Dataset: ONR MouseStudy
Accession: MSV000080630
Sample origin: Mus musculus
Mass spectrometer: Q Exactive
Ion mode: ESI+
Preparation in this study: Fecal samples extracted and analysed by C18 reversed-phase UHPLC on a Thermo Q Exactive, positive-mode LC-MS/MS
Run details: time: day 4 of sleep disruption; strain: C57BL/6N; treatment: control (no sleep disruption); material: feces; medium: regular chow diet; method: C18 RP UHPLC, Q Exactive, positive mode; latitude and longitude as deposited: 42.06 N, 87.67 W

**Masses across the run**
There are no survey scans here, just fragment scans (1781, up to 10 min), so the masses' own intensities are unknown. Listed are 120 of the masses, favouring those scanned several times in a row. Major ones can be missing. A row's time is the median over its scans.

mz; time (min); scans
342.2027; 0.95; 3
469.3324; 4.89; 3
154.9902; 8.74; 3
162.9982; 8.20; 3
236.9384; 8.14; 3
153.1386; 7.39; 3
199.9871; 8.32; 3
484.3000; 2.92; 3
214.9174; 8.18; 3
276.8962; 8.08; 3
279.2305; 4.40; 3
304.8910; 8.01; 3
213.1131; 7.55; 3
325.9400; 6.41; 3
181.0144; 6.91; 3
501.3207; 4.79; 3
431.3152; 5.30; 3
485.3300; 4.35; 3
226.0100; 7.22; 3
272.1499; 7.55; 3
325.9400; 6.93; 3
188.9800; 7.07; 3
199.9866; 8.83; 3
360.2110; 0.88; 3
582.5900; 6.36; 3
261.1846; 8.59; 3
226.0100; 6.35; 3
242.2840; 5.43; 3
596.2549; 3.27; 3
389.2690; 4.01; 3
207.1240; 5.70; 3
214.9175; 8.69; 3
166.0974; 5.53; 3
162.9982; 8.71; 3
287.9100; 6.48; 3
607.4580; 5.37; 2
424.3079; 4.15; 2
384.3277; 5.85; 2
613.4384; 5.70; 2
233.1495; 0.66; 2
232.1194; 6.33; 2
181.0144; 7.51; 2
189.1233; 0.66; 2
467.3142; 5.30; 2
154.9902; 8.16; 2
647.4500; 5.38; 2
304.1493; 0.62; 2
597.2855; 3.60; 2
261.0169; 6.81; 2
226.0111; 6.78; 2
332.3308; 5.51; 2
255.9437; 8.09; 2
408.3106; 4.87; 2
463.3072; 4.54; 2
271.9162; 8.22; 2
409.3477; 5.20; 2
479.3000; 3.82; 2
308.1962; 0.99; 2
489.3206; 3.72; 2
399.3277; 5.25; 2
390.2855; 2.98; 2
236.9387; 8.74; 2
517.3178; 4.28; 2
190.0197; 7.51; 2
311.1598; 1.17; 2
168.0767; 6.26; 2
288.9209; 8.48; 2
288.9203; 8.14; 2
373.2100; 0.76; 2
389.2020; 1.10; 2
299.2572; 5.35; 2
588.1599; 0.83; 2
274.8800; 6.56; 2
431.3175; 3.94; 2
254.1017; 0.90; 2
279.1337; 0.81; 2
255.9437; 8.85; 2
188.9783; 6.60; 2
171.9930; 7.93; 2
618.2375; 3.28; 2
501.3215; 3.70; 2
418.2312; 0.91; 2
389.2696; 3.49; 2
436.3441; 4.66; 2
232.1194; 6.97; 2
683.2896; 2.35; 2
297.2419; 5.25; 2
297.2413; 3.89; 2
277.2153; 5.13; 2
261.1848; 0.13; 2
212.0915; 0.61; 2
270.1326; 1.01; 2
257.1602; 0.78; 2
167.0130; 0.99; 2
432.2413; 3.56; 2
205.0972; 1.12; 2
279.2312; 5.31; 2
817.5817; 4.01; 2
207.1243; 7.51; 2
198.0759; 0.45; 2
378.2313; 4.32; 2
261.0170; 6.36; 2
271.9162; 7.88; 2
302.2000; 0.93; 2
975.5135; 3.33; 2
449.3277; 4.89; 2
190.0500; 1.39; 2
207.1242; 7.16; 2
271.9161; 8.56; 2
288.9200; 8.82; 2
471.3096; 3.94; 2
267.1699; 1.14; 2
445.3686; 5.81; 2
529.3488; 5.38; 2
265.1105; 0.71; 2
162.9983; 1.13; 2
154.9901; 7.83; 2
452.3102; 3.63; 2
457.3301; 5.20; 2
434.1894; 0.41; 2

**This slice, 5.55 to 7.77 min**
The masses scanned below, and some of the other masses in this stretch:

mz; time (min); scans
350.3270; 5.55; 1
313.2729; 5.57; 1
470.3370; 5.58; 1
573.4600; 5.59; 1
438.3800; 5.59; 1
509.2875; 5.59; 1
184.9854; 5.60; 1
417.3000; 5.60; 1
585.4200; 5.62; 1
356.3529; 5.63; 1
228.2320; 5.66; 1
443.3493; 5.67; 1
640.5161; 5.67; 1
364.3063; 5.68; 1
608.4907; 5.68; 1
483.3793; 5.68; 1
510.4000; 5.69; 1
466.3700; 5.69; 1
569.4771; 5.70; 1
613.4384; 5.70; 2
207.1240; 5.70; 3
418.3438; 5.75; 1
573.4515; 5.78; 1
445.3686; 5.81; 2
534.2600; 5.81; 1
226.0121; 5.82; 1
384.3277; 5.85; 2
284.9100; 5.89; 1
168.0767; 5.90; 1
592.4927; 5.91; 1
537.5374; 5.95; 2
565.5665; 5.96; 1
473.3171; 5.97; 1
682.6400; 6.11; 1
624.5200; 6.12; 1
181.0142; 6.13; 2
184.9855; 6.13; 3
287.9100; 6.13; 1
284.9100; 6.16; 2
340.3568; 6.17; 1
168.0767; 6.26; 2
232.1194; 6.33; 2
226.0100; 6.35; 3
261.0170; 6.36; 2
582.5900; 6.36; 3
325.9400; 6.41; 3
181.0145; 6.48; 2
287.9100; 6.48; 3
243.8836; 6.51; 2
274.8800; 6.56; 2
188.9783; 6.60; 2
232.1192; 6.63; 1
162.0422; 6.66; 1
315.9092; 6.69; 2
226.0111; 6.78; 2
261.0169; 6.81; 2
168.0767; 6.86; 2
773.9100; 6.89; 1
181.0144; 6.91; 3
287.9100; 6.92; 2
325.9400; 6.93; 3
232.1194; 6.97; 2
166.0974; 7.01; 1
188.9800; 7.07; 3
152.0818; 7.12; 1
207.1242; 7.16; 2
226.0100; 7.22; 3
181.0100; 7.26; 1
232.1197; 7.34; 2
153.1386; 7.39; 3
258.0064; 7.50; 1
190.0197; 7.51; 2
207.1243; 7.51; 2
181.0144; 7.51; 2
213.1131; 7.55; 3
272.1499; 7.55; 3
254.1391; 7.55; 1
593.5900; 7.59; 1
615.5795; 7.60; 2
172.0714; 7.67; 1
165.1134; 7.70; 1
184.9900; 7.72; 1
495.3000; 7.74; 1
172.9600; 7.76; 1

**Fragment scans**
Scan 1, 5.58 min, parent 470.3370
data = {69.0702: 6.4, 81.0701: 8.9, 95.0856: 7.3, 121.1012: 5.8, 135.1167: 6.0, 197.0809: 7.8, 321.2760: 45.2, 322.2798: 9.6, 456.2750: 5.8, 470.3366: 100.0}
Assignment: Candidate ion formulas, none certain: C28H44N3O3+ 0.10. Low-mass fragments fit 135.1167 C10H15+, 95.0856 C7H11+, 81.0701 C6H9+, 69.0702 C5H9+.

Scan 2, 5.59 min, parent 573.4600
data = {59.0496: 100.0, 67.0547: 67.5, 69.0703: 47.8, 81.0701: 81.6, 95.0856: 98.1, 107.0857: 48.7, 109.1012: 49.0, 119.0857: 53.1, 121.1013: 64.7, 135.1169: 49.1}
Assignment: Candidate ion formulas, none certain: C35H61N2O4+ 0.40. Low-mass fragments fit 135.1169 C10H15+, 119.0857 C9H11+, 109.1012 C8H13+, 107.0857 C8H11+, 95.0856 C7H11+, 81.0701 C6H9+, 69.0703 C5H9+, 67.0547 C5H7+, 59.0496 C3H7O+.

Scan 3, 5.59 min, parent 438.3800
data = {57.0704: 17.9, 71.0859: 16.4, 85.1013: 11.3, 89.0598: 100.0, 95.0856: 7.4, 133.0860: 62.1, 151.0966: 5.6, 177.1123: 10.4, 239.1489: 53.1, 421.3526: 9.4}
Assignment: C23H52NO6+; most likely C23H48O6 as [M+NH4]+. No structure assigned. Confidence 0.87. Likely class: Organooxygen compounds.
Fragment ions: 57.0704 = C4H9+; 71.0859 = C5H11+; 85.1013 = C6H13+; 95.0856 = C7H11+; 151.0966 = C6H15O4+; 239.1489 = C10H23O6+ (loss of C13H29N); 421.3526 = C23H49O6+ (loss of NH3)
Possible structures for C23H48O6 [M+NH4]+ (probability): 2-[2-[2-[2-(2-tridecoxyethoxy)ethoxy]ethoxy]ethoxy]ethanol, CCCCCCCCCCCCCOCCOCCOCCOCCOCCO 0.13; CCCCCCCCCCCC(C)OCCOCCOCCOCCOCCO (in silico) 0.08; CCCCCCCC(CCCCC)OCCOCCOCCOCCOCCO 0.03; none of these 0.76

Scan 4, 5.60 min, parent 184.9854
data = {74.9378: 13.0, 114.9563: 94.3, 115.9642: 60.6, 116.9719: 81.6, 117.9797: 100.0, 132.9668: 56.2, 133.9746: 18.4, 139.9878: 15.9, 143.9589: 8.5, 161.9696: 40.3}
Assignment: Reads as inorganic or metal-containing ion. Confidence 0.80.

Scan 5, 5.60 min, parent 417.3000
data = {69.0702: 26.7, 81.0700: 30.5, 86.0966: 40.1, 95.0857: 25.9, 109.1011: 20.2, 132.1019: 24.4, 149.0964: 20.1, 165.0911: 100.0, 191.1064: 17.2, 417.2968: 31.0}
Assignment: Low-mass fragments fit 109.1011 C8H13+, 95.0857 C7H11+, 86.0966 C5H12N+, 81.0700 C6H9+, 69.0702 C5H9+.

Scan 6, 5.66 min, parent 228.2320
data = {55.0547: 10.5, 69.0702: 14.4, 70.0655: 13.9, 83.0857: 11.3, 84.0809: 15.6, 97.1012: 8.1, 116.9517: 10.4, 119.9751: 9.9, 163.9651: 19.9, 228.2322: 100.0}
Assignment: C14H30NO+; most likely C14H29NO as [M+H]+. No structure assigned. Confidence 0.89.
Fragment ions: 55.0547 = C4H7+ (loss of C10H23NO); 69.0702 = C5H9+ (loss of C9H21NO); 70.0655 = C4H8N+ (loss of C10H22O); 83.0857 = C6H11+ (loss of C8H19NO); 84.0809 = C5H10N+ (loss of C9H20O); 97.1012 = C7H13+ (loss of C7H17NO); 228.2322 = C14H30NO+ (precursor)

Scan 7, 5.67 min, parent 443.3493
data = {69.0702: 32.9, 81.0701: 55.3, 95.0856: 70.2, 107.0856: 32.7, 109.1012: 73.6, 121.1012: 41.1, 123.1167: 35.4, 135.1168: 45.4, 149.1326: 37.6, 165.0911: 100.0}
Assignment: Composition C29H47O3+; not identified further. This scan alone may not settle the call. Confidence 0.96.
Fragment ions: 69.0702 = C5H9+; 81.0701 = C6H9+; 95.0856 = C7H11+; 107.0856 = C8H11+; 109.1012 = C8H13+; 123.1167 = C9H15+; 135.1168 = C10H15+; 149.1326 = C11H17+; 165.0911 = C10H13O2+

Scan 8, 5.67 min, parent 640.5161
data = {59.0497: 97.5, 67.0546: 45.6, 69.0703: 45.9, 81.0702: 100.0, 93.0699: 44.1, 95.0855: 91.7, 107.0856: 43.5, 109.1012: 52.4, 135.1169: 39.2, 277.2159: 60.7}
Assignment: Candidate ion formulas, none certain: C37H70NO7+ 0.36. Low-mass fragments fit 135.1169 C10H15+, 109.1012 C8H13+, 107.0856 C8H11+, 95.0855 C7H11+, 93.0699 C7H9+, 81.0702 C6H9+, 69.0703 C5H9+, 67.0546 C5H7+, 59.0497 C3H7O+.

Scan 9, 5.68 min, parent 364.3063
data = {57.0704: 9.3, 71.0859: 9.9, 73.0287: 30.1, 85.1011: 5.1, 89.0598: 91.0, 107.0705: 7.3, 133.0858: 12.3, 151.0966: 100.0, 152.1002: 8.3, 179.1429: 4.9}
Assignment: [M+NH4]+ of C19H38O5; probably 2-[2-(2-dodecoxyethoxy)ethoxy]ethyl formate, CCCCCCCCCCCCOCCOCCOCCOC=O or a near isomer. Confidence 0.70. Likely class: Carboxylic acids and derivatives.
Fragment ions: 57.0704 = C4H9+; 71.0859 = C5H11+; 73.0287 = C3H5O2+; 85.1011 = C6H13+; 107.0705 = C4H11O3+; 151.0966 = C6H15O4+; 179.1429 = C12H19O+

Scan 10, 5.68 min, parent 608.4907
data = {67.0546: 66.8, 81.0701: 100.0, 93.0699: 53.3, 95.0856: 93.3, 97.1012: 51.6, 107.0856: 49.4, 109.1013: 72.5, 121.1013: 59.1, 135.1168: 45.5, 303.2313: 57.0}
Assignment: Tentative composition C36H66NO6+. Another ion of the same compound would help confirm this. Confidence 0.51.
Fragment ions: 67.0546 = C5H7+; 81.0701 = C6H9+; 93.0699 = C7H9+; 95.0856 = C7H11+; 97.1012 = C7H13+; 107.0856 = C8H11+; 109.1013 = C8H13+; 135.1168 = C10H15+; 303.2313 = C20H31O2+

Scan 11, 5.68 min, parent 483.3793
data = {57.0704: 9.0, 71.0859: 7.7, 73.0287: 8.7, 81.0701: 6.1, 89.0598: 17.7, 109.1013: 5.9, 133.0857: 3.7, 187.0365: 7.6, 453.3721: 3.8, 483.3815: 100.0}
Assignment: C30H52NaO3+; most likely C30H52O3 as [M+Na]+. No structure assigned. This scan alone may not settle the call. Confidence 0.81.
Fragment ions: 57.0704 = C4H9+; 71.0859 = C5H11+; 73.0287 = C3H5O2+; 81.0701 = C6H9+; 109.1013 = C8H13+; 187.0365 = C9H8NaO3+; 453.3721 = C29H50NaO2+ (loss of CH2O); 483.3815 = C30H52NaO3+ (precursor)

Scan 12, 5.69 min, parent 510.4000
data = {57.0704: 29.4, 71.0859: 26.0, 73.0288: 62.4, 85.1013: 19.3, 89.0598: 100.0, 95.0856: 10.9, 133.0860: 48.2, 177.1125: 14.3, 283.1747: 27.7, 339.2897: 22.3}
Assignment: Tentative composition C26H56NO8+. Confidence 0.58.
Fragment ions: 57.0704 = C4H9+; 71.0859 = C5H11+; 73.0288 = C3H5O2+; 85.1013 = C6H13+; 89.0598 = C4H9O2+; 95.0856 = C7H11+; 133.0860 = C6H13O3+; 177.1125 = C8H17O4+; 283.1747 = C12H27O7+

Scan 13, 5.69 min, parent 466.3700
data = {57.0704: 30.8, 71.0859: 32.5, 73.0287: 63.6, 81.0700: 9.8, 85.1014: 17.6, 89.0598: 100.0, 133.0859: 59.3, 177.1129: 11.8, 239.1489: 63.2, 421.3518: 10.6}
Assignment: Tentative composition C24H52NO7+. This scan alone may not settle the call. Confidence 0.64.
Fragment ions: 57.0704 = C4H9+; 71.0859 = C5H11+; 73.0287 = C3H5O2+; 81.0700 = C6H9+; 85.1014 = C6H13+; 239.1489 = C10H23O6+; 421.3518 = C23H49O6+ (loss of CH3NO)

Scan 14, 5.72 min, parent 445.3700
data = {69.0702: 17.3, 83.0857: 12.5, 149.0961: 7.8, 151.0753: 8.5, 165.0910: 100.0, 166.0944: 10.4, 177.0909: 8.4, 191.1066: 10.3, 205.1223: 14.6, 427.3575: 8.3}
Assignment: C29H49O3+; most likely C29H48O3 as [M+H]+. No structure assigned. Confidence 0.71. Likely class: Prenol lipids.
Fragment ions: 69.0702 = C5H9+; 83.0857 = C6H11+; 149.0961 = C10H13O+; 151.0753 = C9H11O2+; 165.0910 = C10H13O2+; 177.0909 = C11H13O2+; 191.1066 = C12H15O2+; 205.1223 = C13H17O2+; 427.3575 = C29H47O2+ (loss of H2O)
Possible structures for C29H48O3 [M+H]+ (probability): Cc1c(C)c2c(c(C)c1O)CC(=O)C(C)(CCCC(C)CCCC(C)CCCC(C)C)O2 0.09; Cc1c(C)c2c(c(C)c1O)CCC(C)(CCCC(C)CCCC(C)CCCC1(C)CO1)O2 (in silico) 0.07; Cc1c(C)c2c(c(C)c1O)CCC(C)(CCCC(C)CCCC(C)CCC1OC1(C)C)O2 (in silico) 0.03; none of these 0.81

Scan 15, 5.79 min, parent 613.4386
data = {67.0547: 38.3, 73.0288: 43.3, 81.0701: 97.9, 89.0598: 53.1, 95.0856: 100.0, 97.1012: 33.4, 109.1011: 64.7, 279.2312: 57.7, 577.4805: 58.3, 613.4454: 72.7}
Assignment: C36H62NaO6+; most likely C36H62O6 as [M+Na]+. No structure assigned. Confidence 0.76.
Fragment ions: 67.0547 = C5H7+; 73.0288 = C3H5O2+; 81.0701 = C6H9+; 95.0856 = C7H11+; 97.1012 = C7H13+; 109.1011 = C8H13+; 613.4454 = C36H62NaO6+ (precursor)

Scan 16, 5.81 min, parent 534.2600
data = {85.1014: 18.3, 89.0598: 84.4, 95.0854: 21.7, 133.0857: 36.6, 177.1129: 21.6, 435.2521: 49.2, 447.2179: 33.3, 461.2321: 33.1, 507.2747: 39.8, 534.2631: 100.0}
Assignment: Low-mass fragments fit 95.0854 C7H11+, 89.0598 C4H9O2+, 85.1014 C6H13+.

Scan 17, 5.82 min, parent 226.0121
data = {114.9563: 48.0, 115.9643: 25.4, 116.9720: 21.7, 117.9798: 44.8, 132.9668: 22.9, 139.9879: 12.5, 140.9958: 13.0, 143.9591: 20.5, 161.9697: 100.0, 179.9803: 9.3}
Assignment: Reads as inorganic or metal-containing ion. Confidence 0.80.

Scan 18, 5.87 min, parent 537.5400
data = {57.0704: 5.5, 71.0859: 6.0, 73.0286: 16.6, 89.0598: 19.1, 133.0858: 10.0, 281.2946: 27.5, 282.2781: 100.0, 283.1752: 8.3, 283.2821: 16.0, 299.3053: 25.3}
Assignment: Tentatively N-[2-(hexadecanoylamino)ethyl]hexadecanamide, CCCCCCCCCCCCCCCC(=O)NCCNC(=O)CCCCCCCCCCCCCCC or a related isomer (C34H68N2O2, [M+H]+). Confidence 0.52. Likely class: Fatty Acyls.
Fragment ions: 57.0704 = C4H9+; 71.0859 = C5H11+; 73.0286 = C3H5O2+; 281.2946 = C18H37N2+; 282.2781 = C18H36NO+; 299.3053 = C18H39N2O+
Possible structures for C34H68N2O2 [M+H]+ (probability): N-[2-(hexadecanoylamino)ethyl]hexadecanamide, CCCCCCCCCCCCCCCC(=O)NCCNC(=O)CCCCCCCCCCCCCCC 0.40; none of these 0.60

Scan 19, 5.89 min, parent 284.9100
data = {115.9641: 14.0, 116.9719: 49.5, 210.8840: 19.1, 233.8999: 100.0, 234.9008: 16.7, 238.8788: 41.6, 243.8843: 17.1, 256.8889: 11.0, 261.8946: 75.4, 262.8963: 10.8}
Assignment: Reads as inorganic or metal-containing ion. Confidence 0.80.

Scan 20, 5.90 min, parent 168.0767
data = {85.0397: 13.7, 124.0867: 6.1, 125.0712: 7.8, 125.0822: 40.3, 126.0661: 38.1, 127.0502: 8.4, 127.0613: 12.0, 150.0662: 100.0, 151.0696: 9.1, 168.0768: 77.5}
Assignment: C7H10N3O2+; most likely C7H9N3O2 as [M+H]+. No structure assigned. Confidence 0.86.
Fragment ions: 85.0397 = C3H5N2O+ (loss of C4H5NO); 124.0867 = C6H10N3+ (loss of CO2); 125.0712 = C6H9N2O+ (loss of HNCO); 126.0661 = C5H8N3O+ (loss of C2H2O); 127.0502 = C5H7N2O2+ (loss of C2H3N); 150.0662 = C7H8N3O+ (loss of H2O); 168.0768 = C7H10N3O2+ (precursor)

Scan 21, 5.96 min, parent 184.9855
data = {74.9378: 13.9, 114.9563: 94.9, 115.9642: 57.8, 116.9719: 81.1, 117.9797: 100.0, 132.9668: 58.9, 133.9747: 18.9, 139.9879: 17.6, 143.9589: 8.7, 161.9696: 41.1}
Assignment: Reads as inorganic or metal-containing ion. Confidence 0.80.

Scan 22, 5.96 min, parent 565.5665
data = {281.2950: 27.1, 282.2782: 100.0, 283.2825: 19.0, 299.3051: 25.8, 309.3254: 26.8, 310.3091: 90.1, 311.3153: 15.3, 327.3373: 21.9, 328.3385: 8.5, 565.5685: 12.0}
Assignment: [M+H]+ of C36H72N2O2; probably N-[2-(hexadecanoylamino)ethyl]octadecanamide, CCCCCCCCCCCCCCCCCC(=O)NCCNC(=O)CCCCCCCCCCCCCCC or a near isomer. Confidence 0.73. Likely class: Fatty Acyls.
Fragment ions: 281.2950 = C18H37N2+; 282.2782 = C18H36NO+; 299.3051 = C18H39N2O+; 309.3254 = C20H41N2+; 310.3091 = C20H40NO+; 327.3373 = C20H43N2O+; 565.5685 = C36H73N2O2+ (precursor)

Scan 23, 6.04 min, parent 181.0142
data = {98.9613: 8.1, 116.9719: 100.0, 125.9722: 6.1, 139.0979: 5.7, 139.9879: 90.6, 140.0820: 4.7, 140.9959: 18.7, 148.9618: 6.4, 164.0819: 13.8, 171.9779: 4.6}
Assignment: Likely nickel adduct ion: NiC6H9N3+. Confidence 0.54.

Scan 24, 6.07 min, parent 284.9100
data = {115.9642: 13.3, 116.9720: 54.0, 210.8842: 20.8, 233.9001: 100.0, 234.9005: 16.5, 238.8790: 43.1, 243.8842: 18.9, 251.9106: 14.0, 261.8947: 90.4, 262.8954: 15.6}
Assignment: Reads as inorganic or metal-containing ion. Confidence 0.80.

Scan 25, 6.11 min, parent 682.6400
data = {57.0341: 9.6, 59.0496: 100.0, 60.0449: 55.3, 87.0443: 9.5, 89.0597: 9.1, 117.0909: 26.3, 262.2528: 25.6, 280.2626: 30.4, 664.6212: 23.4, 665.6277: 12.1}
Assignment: C42H84NO5+; most likely C42H83NO5 as [M+H]+. No structure assigned. Confidence 0.94.
Fragment ions: 57.0341 = C3H5O+; 59.0496 = C3H7O+; 60.0449 = C2H6NO+; 87.0443 = C4H7O2+; 117.0909 = C6H13O2+; 262.2528 = C18H32N+; 280.2626 = C18H34NO+; 664.6212 = C42H82NO4+ (loss of H2O)

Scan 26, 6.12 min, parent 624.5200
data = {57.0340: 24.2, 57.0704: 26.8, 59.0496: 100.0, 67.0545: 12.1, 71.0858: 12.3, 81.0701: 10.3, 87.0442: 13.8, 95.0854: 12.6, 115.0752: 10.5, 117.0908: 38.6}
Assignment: Tentative composition C37H70NO6+. Confidence 0.55.
Fragment ions: 57.0340 = C3H5O+; 57.0704 = C4H9+; 59.0496 = C3H7O+; 67.0545 = C5H7+; 71.0858 = C5H11+; 81.0701 = C6H9+; 87.0442 = C4H7O2+; 95.0854 = C7H11+; 115.0752 = C6H11O2+; 117.0908 = C6H13O2+
Possible structures for C37H66O6 [M+NH4]+ (probability): Membranacin, CCCCCCCCCCC(O)C1CCC(C2CCC(C(O)CCCCCCCCCCCCC3=CC(C)OC3=O)O2)O1 0.15; none of these 0.85

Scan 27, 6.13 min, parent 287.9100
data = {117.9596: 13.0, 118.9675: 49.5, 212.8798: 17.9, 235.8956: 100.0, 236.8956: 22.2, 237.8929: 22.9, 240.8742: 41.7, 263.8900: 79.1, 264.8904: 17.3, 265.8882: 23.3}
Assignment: Reads as inorganic or metal-containing ion. Confidence 0.80.

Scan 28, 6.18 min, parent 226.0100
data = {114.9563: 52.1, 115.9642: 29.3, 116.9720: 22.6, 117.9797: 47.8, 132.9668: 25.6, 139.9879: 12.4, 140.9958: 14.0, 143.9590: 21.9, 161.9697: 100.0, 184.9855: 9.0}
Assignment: Reads as inorganic or metal-containing ion. Confidence 0.80.

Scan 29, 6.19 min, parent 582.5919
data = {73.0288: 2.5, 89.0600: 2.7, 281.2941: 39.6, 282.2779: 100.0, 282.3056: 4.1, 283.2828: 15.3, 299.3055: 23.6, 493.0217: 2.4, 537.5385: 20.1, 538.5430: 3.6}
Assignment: Tentative composition C36H76N3O2+. Confidence 0.58.
Fragment ions: 281.2941 = C18H37N2+; 282.2779 = C18H36NO+; 299.3055 = C18H39N2O+; 537.5385 = C34H69N2O2+ (loss of C2H7N)
Possible structures for C36H72N2O2 [M+NH4]+ (probability): N-[2-(hexadecanoylamino)ethyl]octadecanamide, CCCCCCCCCCCCCCCCCC(=O)NCCNC(=O)CCCCCCCCCCCCCCC 0.16; none of these 0.84

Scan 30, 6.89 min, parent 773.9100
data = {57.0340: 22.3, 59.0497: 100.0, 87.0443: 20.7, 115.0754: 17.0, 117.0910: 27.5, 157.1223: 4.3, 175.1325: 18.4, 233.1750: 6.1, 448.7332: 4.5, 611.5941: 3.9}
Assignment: Low-mass fragments fit 87.0443 C4H7O2+, 59.0497 C3H7O+, 57.0340 C3H5O+.

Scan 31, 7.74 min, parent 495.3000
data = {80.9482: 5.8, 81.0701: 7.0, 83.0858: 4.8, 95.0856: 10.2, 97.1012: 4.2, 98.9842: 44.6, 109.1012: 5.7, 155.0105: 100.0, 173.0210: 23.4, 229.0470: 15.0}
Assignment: Low-mass fragments fit 109.1012 C8H13+, 95.0856 C7H11+, 81.0701 C6H9+.

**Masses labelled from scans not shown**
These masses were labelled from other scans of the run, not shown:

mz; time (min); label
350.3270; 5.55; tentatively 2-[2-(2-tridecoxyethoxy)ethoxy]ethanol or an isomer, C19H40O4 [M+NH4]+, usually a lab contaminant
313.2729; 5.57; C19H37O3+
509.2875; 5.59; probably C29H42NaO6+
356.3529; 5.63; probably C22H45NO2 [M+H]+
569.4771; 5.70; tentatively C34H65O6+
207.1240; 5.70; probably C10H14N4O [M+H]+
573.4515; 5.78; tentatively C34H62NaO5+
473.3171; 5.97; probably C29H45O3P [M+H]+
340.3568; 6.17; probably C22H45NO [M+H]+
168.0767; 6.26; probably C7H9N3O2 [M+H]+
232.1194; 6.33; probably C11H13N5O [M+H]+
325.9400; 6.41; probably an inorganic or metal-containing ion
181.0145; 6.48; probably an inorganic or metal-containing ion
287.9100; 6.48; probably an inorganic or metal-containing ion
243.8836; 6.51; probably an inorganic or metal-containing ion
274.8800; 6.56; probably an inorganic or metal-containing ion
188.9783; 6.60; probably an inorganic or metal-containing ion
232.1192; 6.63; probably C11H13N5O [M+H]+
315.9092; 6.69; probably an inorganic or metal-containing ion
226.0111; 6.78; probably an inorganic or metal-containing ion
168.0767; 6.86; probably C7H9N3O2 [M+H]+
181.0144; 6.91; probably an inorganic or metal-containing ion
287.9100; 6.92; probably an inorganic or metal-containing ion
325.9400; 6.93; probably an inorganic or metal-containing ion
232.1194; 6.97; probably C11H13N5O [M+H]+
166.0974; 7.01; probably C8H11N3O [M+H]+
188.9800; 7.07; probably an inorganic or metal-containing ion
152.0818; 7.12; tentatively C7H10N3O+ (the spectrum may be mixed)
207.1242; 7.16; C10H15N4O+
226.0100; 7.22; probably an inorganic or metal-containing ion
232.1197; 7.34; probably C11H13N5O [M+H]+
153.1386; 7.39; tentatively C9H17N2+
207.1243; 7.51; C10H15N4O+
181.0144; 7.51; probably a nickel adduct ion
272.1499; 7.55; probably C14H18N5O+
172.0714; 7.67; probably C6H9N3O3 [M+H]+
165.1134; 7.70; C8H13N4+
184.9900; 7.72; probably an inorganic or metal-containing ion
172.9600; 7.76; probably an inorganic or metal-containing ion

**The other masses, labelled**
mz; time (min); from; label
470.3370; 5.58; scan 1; unassigned
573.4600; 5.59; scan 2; unassigned
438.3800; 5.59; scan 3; probably C23H48O6 [M+NH4]+
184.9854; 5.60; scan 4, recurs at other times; probably an inorganic or metal-containing ion (perhaps background, or a peak's tail)
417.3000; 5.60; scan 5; unassigned
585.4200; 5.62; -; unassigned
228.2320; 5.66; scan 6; probably C14H29NO [M+H]+
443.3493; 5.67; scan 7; probably C29H47O3+
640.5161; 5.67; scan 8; unassigned
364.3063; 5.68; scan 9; likely 2-[2-(2-dodecoxyethoxy)ethoxy]ethyl formate or an isomer, C19H38O5 [M+NH4]+, usually a lab contaminant
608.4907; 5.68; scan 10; tentatively C36H66NO6+
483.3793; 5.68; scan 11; probably C30H52O3 [M+Na]+
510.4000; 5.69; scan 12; tentatively C26H56NO8+
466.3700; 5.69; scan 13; tentatively C24H52NO7+
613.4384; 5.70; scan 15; probably C36H62O6 [M+Na]+
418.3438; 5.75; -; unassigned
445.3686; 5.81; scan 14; probably C29H48O3 [M+H]+
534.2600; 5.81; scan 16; unassigned
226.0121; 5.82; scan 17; probably an inorganic or metal-containing ion
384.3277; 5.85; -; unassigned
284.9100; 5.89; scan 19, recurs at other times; probably an inorganic or metal-containing ion (perhaps background, or a peak's tail)
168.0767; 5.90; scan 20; probably C7H9N3O2 [M+H]+
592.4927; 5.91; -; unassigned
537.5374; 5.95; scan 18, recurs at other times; tentatively N-[2-(hexadecanoylamino)ethyl]hexadecanamide or an isomer, C34H68N2O2 [M+H]+, usually a lab contaminant (perhaps background, or a peak's tail)
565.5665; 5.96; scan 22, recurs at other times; likely N-[2-(hexadecanoylamino)ethyl]octadecanamide or an isomer, C36H72N2O2 [M+H]+, usually a lab contaminant (perhaps background, or a peak's tail)
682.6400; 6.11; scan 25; probably C42H83NO5 [M+H]+
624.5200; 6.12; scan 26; tentatively C37H70NO6+
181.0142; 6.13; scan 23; probably a nickel adduct ion
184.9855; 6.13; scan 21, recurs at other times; probably an inorganic or metal-containing ion (perhaps background, or a peak's tail)
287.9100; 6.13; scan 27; probably an inorganic or metal-containing ion
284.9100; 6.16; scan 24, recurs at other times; probably an inorganic or metal-containing ion (perhaps background, or a peak's tail)
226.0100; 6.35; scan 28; probably an inorganic or metal-containing ion
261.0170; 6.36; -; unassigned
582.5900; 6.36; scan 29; tentatively C36H76N3O2+
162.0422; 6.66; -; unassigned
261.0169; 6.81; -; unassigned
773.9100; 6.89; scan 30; unassigned
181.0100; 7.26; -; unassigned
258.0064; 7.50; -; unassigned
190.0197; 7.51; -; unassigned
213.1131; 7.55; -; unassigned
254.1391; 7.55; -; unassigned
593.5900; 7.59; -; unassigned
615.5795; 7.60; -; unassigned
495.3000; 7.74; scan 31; unassigned